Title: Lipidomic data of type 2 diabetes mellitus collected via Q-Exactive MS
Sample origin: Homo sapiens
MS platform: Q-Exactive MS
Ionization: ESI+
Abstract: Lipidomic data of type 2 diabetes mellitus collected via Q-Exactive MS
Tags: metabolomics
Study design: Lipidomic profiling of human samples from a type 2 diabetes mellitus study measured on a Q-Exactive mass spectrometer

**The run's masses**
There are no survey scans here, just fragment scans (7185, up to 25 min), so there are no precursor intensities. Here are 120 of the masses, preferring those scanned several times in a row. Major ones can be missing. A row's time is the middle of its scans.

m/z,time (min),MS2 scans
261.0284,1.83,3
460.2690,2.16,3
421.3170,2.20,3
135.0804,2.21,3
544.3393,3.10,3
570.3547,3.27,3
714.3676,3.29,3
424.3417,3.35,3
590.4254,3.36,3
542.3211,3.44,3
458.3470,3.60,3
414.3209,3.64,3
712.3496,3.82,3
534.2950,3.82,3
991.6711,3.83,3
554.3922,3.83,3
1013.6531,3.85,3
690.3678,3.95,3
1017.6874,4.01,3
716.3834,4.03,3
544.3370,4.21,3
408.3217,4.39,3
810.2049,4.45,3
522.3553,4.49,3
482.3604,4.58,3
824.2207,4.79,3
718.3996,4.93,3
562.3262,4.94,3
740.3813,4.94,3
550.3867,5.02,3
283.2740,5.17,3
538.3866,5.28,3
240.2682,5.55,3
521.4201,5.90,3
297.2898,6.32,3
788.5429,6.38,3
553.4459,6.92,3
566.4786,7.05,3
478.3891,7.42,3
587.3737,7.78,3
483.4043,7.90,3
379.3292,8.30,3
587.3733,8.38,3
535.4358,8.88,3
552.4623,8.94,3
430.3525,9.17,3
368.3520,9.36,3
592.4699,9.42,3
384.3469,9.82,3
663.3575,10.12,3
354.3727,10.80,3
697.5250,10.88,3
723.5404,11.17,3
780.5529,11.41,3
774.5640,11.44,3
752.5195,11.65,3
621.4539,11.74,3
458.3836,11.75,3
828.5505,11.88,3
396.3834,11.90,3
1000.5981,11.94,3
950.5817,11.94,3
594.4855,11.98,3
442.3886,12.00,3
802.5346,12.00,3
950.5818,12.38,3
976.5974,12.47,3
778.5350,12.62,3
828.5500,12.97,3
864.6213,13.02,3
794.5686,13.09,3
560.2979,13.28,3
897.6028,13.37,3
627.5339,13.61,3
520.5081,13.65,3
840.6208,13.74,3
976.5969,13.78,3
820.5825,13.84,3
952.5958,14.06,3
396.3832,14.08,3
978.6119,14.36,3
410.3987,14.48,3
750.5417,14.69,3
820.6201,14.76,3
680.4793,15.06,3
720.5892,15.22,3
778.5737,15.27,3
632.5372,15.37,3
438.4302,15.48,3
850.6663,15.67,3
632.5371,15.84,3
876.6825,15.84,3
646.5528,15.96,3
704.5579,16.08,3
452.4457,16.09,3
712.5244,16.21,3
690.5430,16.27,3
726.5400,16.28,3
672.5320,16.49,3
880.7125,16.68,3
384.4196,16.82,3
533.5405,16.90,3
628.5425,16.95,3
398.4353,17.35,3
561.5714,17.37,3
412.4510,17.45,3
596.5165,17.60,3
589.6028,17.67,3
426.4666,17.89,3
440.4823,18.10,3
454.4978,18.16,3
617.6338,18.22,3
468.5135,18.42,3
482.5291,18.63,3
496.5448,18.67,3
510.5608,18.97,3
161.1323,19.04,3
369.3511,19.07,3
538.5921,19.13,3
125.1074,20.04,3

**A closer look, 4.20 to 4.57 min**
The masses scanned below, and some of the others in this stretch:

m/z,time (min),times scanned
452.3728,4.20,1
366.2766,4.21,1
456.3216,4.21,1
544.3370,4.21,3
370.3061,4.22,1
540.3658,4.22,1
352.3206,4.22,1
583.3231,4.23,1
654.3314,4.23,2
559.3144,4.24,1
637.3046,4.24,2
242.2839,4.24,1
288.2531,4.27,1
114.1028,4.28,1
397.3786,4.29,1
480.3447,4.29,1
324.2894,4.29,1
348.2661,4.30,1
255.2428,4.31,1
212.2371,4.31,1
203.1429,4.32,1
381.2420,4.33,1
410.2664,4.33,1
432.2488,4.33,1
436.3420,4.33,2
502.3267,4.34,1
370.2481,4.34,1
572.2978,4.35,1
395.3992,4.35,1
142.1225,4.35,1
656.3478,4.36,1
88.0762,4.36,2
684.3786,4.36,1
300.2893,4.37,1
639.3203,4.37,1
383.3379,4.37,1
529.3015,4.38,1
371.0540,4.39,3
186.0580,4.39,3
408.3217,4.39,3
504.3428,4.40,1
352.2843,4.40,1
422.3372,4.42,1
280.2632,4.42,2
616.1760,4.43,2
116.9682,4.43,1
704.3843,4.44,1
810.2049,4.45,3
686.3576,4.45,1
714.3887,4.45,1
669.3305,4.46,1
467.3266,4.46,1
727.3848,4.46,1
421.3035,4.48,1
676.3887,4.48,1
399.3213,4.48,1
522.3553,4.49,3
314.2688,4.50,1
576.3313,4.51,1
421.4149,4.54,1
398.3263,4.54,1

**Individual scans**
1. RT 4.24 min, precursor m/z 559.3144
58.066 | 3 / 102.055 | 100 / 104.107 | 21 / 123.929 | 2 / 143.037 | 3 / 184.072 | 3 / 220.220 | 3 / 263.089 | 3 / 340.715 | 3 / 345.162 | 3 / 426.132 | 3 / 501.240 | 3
Fragments with one fitting formula: 104.107 C5H14NO+, 102.055 C4H8NO2+. Commonly read as 104.107 (choline), though other structures fit. No confident formula. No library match.

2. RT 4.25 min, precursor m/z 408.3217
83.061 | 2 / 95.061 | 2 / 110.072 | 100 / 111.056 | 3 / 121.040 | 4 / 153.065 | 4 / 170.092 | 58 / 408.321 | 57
Ion C23H42N3O3+, likely [M+H]+ of C23H41N3O3; structure open. Class: Carboxylic acids and derivatives.
Peak assignments: m/z 110.072 C5H8N3+ | m/z 170.092 C7H12N3O2+ | m/z 408.321 C23H42N3O3+ precursor
Chance of each structure for C23H41N3O3 [M+H]+: CCCCCCCCCCCCCCCC(=O)NC(Cc1cnc[nH]1)C(=O)OC (0.44) | 2-(heptadecanoylamino)-3-(1H-imidazol-5-yl)propanoic acid, CCCCCCCCCCCCCCCCC(=O)NC(Cc1cnc[nH]1)C(=O)O (in silico) (0.05) | something else (0.51)

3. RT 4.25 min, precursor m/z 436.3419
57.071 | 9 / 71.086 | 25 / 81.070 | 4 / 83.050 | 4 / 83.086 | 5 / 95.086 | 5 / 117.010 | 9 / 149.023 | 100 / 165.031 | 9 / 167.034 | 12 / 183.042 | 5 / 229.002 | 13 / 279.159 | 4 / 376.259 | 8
Ion C26H46NO4+, likely [M+NH4]+ of C26H42O4; structure open. Class: Benzene and substituted derivatives.
Peak assignments: m/z 57.071 C4H9+ | m/z 71.086 C5H11+ | m/z 81.070 C6H9+ | m/z 83.050 C5H7O+ | m/z 83.086 C6H11+ | m/z 95.086 C7H11+ | m/z 149.023 C8H5O3+ | m/z 167.034 C8H7O4+ | m/z 279.159 C16H23O4+

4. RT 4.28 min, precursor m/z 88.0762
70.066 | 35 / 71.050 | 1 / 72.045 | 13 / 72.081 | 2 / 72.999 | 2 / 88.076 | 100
Ion C4H10NO+, likely [M+H]+ of C4H9NO; structure open.
Peak assignments: m/z 70.066 C4H8N+ loss of H2O | m/z 72.045 C3H6NO+ loss of CH4 | m/z 88.076 C4H10NO+ precursor

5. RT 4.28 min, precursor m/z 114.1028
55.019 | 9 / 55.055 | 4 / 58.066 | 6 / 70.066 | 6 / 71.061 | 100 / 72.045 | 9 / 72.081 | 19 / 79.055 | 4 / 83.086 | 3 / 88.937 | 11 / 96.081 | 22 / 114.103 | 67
Ion C5H12N3+, likely [M+H]+ of C5H11N3; structure open.
Peak assignments: m/z 58.066 C3H8N+ loss of C2H4N2 | m/z 70.066 C4H8N+ loss of CH4N2 | m/z 71.061 C3H7N2+ loss of C2H5N | m/z 72.081 C4H10N+ loss of CH2N2 | m/z 114.103 C5H12N3+ precursor

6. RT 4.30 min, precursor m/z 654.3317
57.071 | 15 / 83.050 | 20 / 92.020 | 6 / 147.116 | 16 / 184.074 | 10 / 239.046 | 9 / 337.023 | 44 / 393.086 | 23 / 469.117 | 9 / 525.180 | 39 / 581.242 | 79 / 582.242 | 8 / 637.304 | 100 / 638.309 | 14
Ion formula probably C33H54NO8P2+. Class: Organic phosphoric acids and derivatives.
Peak assignments: m/z 57.071 C4H9+ | m/z 83.050 C5H7O+ | m/z 147.116 C11H15+ | m/z 184.074 C5H15NO4P+ | m/z 393.086 C15H23O8P2+ | m/z 525.180 C25H35O8P2+ | m/z 581.242 C29H43O8P2+ loss of C4H11N

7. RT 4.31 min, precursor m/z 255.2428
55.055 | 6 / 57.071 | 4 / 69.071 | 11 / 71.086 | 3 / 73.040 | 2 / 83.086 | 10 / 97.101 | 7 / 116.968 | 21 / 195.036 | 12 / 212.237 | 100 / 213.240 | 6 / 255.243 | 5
Neutral losses: HNCO to 212.237. Fragments with one fitting formula: 97.101 C7H13+, 83.086 C6H11+. No confident formula. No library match.

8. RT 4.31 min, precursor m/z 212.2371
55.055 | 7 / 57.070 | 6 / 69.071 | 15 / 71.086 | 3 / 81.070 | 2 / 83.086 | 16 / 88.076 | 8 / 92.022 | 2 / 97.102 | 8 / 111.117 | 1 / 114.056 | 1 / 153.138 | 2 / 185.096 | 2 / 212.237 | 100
The ion is C14H30N+.
Peak assignments: m/z 55.055 C4H7+ | m/z 57.070 C4H9+ | m/z 69.071 C5H9+ | m/z 71.086 C5H11+ | m/z 81.070 C6H9+ | m/z 83.086 C6H11+ | m/z 97.102 C7H13+ | m/z 111.117 C8H15+ | m/z 212.237 C14H30N+ precursor

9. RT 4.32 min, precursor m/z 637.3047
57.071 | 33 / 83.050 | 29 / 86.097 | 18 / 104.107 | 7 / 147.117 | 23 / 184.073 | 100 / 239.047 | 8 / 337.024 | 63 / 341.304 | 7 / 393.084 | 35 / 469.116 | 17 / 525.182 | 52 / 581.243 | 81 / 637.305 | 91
Neutral losses: C4H8 to 581.243. Fragments with one fitting formula: 104.107 C5H14NO+, 86.097 C5H12N+, 83.050 C5H7O+. No confident formula. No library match.

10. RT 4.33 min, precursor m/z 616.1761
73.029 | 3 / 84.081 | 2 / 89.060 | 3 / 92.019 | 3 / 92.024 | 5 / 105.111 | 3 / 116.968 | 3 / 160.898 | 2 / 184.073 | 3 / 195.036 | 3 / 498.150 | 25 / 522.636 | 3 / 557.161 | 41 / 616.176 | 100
Fragments with one fitting formula: 89.060 C4H9O2+, 84.081 C5H10N+. No confident formula. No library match.

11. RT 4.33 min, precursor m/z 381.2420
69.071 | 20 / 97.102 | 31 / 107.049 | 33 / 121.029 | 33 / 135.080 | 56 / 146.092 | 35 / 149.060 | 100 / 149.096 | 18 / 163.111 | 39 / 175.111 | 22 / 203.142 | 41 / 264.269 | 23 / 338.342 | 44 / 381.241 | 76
The ion is C25H33O3+.
Peak assignments: m/z 69.071 C5H9+ | m/z 97.102 C7H13+ | m/z 107.049 C7H7O+ | m/z 121.029 C7H5O2+ | m/z 135.080 C9H11O+ | m/z 149.060 C9H9O2+ | m/z 149.096 C10H13O+ | m/z 175.111 C12H15O+ | m/z 381.241 C25H33O3+ precursor

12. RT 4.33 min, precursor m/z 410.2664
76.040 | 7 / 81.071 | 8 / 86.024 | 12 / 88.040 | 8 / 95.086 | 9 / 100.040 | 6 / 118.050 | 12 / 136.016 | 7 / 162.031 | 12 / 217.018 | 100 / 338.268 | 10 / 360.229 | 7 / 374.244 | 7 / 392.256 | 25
Fragments with one fitting formula: 118.050 C4H8NO3+, 100.040 C4H6NO2+, 95.086 C7H11+, 88.040 C3H6NO2+, 86.024 C3H4NO2+, 81.071 C6H9+, 76.040 C2H6NO2+. No confident formula. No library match.

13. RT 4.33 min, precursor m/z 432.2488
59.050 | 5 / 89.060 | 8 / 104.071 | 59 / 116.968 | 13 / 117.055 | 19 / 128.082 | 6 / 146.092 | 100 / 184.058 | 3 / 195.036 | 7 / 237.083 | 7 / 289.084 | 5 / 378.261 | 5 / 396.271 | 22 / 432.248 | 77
Fragments with one fitting formula: 128.082 C5H10N3O+, 117.055 C5H9O3+, 104.071 C4H10NO2+, 89.060 C4H9O2+. No confident formula. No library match.

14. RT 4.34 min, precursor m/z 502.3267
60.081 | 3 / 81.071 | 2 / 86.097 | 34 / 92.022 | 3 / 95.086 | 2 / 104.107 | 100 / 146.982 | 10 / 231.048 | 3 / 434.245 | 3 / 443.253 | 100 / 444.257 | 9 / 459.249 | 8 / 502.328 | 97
Ion C24H50NNaO6P+, likely [M+Na]+ of C24H50NO6P; structure open. Class: Glycerophospholipids.
Peak assignments: m/z 86.097 C5H12N+ | m/z 104.107 C5H14NO+ | m/z 146.982 C2H5NaO4P+ | m/z 502.328 C24H50NNaO6P+ precursor

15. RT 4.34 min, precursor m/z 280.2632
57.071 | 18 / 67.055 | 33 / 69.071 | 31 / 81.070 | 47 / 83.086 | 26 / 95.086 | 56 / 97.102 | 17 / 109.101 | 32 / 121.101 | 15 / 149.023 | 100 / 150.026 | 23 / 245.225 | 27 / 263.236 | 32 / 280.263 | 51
The ion is C18H34NO+.
Peak assignments: m/z 57.071 C4H9+ | m/z 67.055 C5H7+ | m/z 69.071 C5H9+ | m/z 81.070 C6H9+ | m/z 83.086 C6H11+ | m/z 95.086 C7H11+ | m/z 97.102 C7H13+ | m/z 109.101 C8H13+ | m/z 121.101 C9H13+ | m/z 280.263 C18H34NO+ precursor

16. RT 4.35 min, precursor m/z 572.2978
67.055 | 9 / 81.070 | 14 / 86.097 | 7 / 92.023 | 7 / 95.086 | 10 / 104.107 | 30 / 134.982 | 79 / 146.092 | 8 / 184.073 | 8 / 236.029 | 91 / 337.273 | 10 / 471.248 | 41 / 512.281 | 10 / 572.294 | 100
A weak lead: LPS 20:2, C26H48NO9P, [M+Na]+.
Peak assignments: m/z 67.055 C5H7+ | m/z 81.070 C6H9+ | m/z 86.097 C5H12N+ | m/z 95.086 C7H11+ | m/z 104.107 C5H14NO+ | m/z 134.982 CH5NaO4P+ | m/z 236.029 C5H12NNaO6P+ | m/z 337.273 C21H37O3+ | m/z 572.294 C26H48NNaO9P+ precursor

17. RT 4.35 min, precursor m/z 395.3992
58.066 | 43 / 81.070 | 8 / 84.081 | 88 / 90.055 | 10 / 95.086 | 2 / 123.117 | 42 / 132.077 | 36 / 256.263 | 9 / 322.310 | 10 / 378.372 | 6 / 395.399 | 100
[M+H]+ of C25H50N2O; a weak lead is N-(2,2,6,6-tetramethylpiperidin-4-yl)hexadecanamide, CCCCCCCCCCCCCCCC(=O)NC1CC(C)(C)NC(C)(C)C1 or something close to it. Class: Fatty Acyls.
Peak assignments: m/z 58.066 C3H8N+ | m/z 81.070 C6H9+ | m/z 84.081 C5H10N+ | m/z 123.117 C9H15+ | m/z 256.263 C16H34NO+ | m/z 395.399 C25H51N2O+ precursor

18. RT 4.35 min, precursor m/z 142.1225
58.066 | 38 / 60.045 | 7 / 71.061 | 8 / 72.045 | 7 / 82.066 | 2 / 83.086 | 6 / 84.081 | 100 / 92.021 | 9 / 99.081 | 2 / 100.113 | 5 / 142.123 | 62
Ion C8H16NO+, likely [M+H]+ of C8H15NO; structure open.
Peak assignments: m/z 58.066 C3H8N+ loss of C5H8O | m/z 60.045 C2H6NO+ loss of C6H10 | m/z 72.045 C3H6NO+ loss of C5H10 | m/z 83.086 C6H11+ loss of C2H5NO | m/z 84.081 C5H10N+ loss of C3H6O | m/z 100.113 C6H14N+ loss of C2H2O | m/z 142.123 C8H16NO+ precursor

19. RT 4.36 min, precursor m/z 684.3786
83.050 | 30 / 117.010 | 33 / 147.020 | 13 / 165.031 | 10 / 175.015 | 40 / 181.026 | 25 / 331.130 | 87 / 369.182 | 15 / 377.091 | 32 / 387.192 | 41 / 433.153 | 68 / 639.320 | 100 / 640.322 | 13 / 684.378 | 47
Fragments with one fitting formula: 83.050 C5H7O+. No confident formula. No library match.

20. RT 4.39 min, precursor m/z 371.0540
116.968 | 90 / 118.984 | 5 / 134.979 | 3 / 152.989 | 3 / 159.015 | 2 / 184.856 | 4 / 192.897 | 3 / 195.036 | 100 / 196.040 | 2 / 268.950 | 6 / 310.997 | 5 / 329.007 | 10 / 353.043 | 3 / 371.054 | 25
Likely metal adduct ion.

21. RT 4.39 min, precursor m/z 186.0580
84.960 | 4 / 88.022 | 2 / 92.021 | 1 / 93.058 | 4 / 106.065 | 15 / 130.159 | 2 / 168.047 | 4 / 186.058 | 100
Ion formula probably C8H12NO2S+.
Peak assignments: m/z 88.022 C3H6NS+ loss of C5H6O2 | m/z 93.058 C6H7N+• | m/z 106.065 C7H8N+ loss of CH4O2S | m/z 168.047 C8H10NOS+ loss of H2O | m/z 186.058 C8H12NO2S+ precursor

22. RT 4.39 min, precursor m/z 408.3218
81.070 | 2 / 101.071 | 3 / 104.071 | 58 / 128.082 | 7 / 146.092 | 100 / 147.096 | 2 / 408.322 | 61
Ion C23H42N3O3+, likely [M+H]+ of C23H41N3O3; structure open.
Peak assignments: m/z 104.071 C4H10NO2+ | m/z 128.082 C5H10N3O+ | m/z 146.092 C5H12N3O2+ | m/z 408.322 C23H42N3O3+ precursor
Chance of each structure for C23H41N3O3 [M+H]+: CCCCCC=CCC=CCCCCCCCC(=O)NC(=N)N(C)CC(=O)OC (in silico) (0.20) | something else (0.80)

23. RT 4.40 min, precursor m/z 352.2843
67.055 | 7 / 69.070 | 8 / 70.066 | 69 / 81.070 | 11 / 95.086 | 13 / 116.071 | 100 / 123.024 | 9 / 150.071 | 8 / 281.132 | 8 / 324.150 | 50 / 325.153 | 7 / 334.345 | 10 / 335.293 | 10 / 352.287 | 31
The ion is C21H38NO3+. Class: Carboxylic acids and derivatives.
Peak assignments: m/z 67.055 C5H7+ | m/z 69.070 C5H9+ | m/z 70.066 C4H8N+ | m/z 81.070 C6H9+ | m/z 95.086 C7H11+ | m/z 116.071 C5H10NO2+ | m/z 352.287 C21H38NO3+ precursor

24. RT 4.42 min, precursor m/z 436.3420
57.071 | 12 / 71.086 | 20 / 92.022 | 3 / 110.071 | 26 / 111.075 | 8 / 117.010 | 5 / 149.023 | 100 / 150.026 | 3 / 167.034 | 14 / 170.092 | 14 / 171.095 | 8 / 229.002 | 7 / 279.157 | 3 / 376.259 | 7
Ion C26H46NO4+, likely [M+NH4]+ of C26H42O4; structure open. Class: Benzene and substituted derivatives. This scan alone may not settle the call.
Peak assignments: m/z 57.071 C4H9+ | m/z 71.086 C5H11+ | m/z 149.023 C8H5O3+ | m/z 167.034 C8H7O4+
Chance of each structure for C26H42O4 [M+NH4]+: Dinonyl phthalate, CCCCCCCCCOC(=O)c1ccccc1C(=O)OCCCCCCCCC (0.10) | Octyl decyl phthalate, CCCCCCCCCCOC(=O)c1ccccc1C(=O)OCCCCCCCC (0.05) | 1-O-heptyl 2-O-undecyl benzene-1,2-dicarboxylate, CCCCCCCCCCCOC(=O)c1ccccc1C(=O)OCCCCCCC (0.03) | bis(2-ethylheptyl) benzene-1,2-dicarboxylate, CCCCCC(CC)COC(=O)c1ccccc1C(=O)OCC(CC)CCCCC (0.03) | something else (0.79)

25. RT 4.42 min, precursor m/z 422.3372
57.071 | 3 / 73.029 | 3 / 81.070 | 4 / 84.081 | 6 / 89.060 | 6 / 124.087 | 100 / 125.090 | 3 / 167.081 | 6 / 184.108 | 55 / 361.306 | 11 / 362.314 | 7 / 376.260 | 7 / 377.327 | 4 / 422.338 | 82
Fragments with one fitting formula: 124.087 C6H10N3+, 89.060 C4H9O2+, 84.081 C5H10N+. No confident formula. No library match.

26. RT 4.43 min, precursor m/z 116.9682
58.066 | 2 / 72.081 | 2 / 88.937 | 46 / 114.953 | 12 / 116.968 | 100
Likely inorganic or metal-containing ion.

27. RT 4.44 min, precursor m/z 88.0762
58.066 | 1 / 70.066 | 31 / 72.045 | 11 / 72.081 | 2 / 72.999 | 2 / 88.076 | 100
Ion C4H10NO+, likely [M+H]+ of C4H9NO; structure open.
Peak assignments: m/z 70.066 C4H8N+ loss of H2O | m/z 72.045 C3H6NO+ loss of CH4 | m/z 88.076 C4H10NO+ precursor

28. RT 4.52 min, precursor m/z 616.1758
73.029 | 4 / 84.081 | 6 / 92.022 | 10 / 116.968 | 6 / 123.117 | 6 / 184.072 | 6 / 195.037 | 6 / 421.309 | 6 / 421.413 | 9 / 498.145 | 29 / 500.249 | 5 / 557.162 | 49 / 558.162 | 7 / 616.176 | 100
Fragments with one fitting formula: 123.117 C9H15+, 84.081 C5H10N+. No confident formula. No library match.

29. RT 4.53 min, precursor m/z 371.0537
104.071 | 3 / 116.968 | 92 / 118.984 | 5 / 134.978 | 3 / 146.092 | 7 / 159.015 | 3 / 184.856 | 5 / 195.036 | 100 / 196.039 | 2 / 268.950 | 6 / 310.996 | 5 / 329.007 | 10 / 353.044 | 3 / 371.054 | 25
Likely metal adduct ion.

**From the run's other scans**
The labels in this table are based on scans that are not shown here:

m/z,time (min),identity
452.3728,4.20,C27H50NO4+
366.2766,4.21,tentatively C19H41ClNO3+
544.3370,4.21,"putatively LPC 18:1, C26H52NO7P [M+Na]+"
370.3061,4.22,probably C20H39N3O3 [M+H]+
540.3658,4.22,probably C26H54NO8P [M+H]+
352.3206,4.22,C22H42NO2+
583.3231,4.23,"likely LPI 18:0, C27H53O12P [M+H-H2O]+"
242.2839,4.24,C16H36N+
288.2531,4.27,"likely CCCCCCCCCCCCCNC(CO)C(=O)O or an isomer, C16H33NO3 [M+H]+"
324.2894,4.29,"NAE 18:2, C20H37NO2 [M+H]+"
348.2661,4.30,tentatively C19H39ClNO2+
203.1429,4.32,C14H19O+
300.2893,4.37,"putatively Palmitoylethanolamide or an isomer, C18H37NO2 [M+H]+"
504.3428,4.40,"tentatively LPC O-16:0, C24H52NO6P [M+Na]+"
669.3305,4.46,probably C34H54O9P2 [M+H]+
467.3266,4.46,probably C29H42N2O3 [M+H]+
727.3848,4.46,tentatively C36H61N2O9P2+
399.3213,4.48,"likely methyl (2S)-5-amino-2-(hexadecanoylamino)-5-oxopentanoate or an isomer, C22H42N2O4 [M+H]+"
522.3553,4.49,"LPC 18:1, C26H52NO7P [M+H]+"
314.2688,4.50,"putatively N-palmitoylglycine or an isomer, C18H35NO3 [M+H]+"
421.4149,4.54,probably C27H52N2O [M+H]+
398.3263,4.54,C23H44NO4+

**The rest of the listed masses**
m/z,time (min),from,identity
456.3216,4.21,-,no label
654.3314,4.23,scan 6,tentatively C33H54NO8P2+
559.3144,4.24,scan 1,no label
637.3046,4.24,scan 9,no label
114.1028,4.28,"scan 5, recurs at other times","probably C5H11N3 [M+H]+ (perhaps background, or a peak's tail)"
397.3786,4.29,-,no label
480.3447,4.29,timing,probably [M+H]+ of the molecule that gives 502.3267 (C24H50NO6P)
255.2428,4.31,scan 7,no label
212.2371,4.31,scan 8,C14H30N+
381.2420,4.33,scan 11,C25H33O3+
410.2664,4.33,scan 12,no label
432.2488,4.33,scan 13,no label
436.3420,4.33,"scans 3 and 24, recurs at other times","probably C26H42O4 [M+NH4]+ (perhaps background, or a peak's tail)"
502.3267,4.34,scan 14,probably C24H50NO6P [M+Na]+
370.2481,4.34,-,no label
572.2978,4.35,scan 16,"tentatively LPS 20:2, C26H48NO9P [M+Na]+"
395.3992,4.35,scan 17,"tentatively N-(2,2,6,6-tetramethylpiperidin-4-yl)hexadecanamide or an isomer, C25H50N2O [M+H]+, usually a lab contaminant"
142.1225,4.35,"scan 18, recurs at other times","probably C8H15NO [M+H]+ (perhaps background, or a peak's tail)"
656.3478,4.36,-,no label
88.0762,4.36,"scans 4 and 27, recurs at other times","probably C4H9NO [M+H]+ (perhaps background, or a peak's tail)"
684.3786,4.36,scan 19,no label
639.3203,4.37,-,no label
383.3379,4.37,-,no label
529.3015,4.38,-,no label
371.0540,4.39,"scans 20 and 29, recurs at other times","probably a metal adduct ion (perhaps background, or a peak's tail)"
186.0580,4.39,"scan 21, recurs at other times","tentatively C8H12NO2S+ (perhaps background, or a peak's tail)"
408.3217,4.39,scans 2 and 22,probably C23H41N3O3 [M+H]+
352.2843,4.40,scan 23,C21H38NO3+
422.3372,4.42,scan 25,no label
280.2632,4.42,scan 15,C18H34NO+
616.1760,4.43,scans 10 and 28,no label
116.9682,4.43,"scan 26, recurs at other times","probably an inorganic or metal-containing ion (perhaps background, or a peak's tail)"
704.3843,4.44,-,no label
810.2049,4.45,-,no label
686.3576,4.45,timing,probably [M+NH4]+ of the molecule that gives 669.3305 (C34H54O9P2)
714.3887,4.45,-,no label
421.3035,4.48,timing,probably [M+Na]+ of the molecule that gives 399.3213 (C22H42N2O4)
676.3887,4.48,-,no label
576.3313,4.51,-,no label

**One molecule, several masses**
- At 4.34 min, 2 masses probably come from one molecule, C24H50NO6P: 502.3267 [M+Na]+ and 480.3447 [M+H]+.
- At 4.46 min, 2 masses probably come from one molecule, C34H54O9P2: 669.3305 [M+H]+ and 686.3576 [M+NH4]+.
- At 4.48 min, 2 masses probably come from one molecule, likely methyl (2S)-5-amino-2-(hexadecanoylamino)-5-oxopentanoate or an isomer (C22H42N2O4): 399.3213 [M+H]+ and 421.3035 [M+Na]+.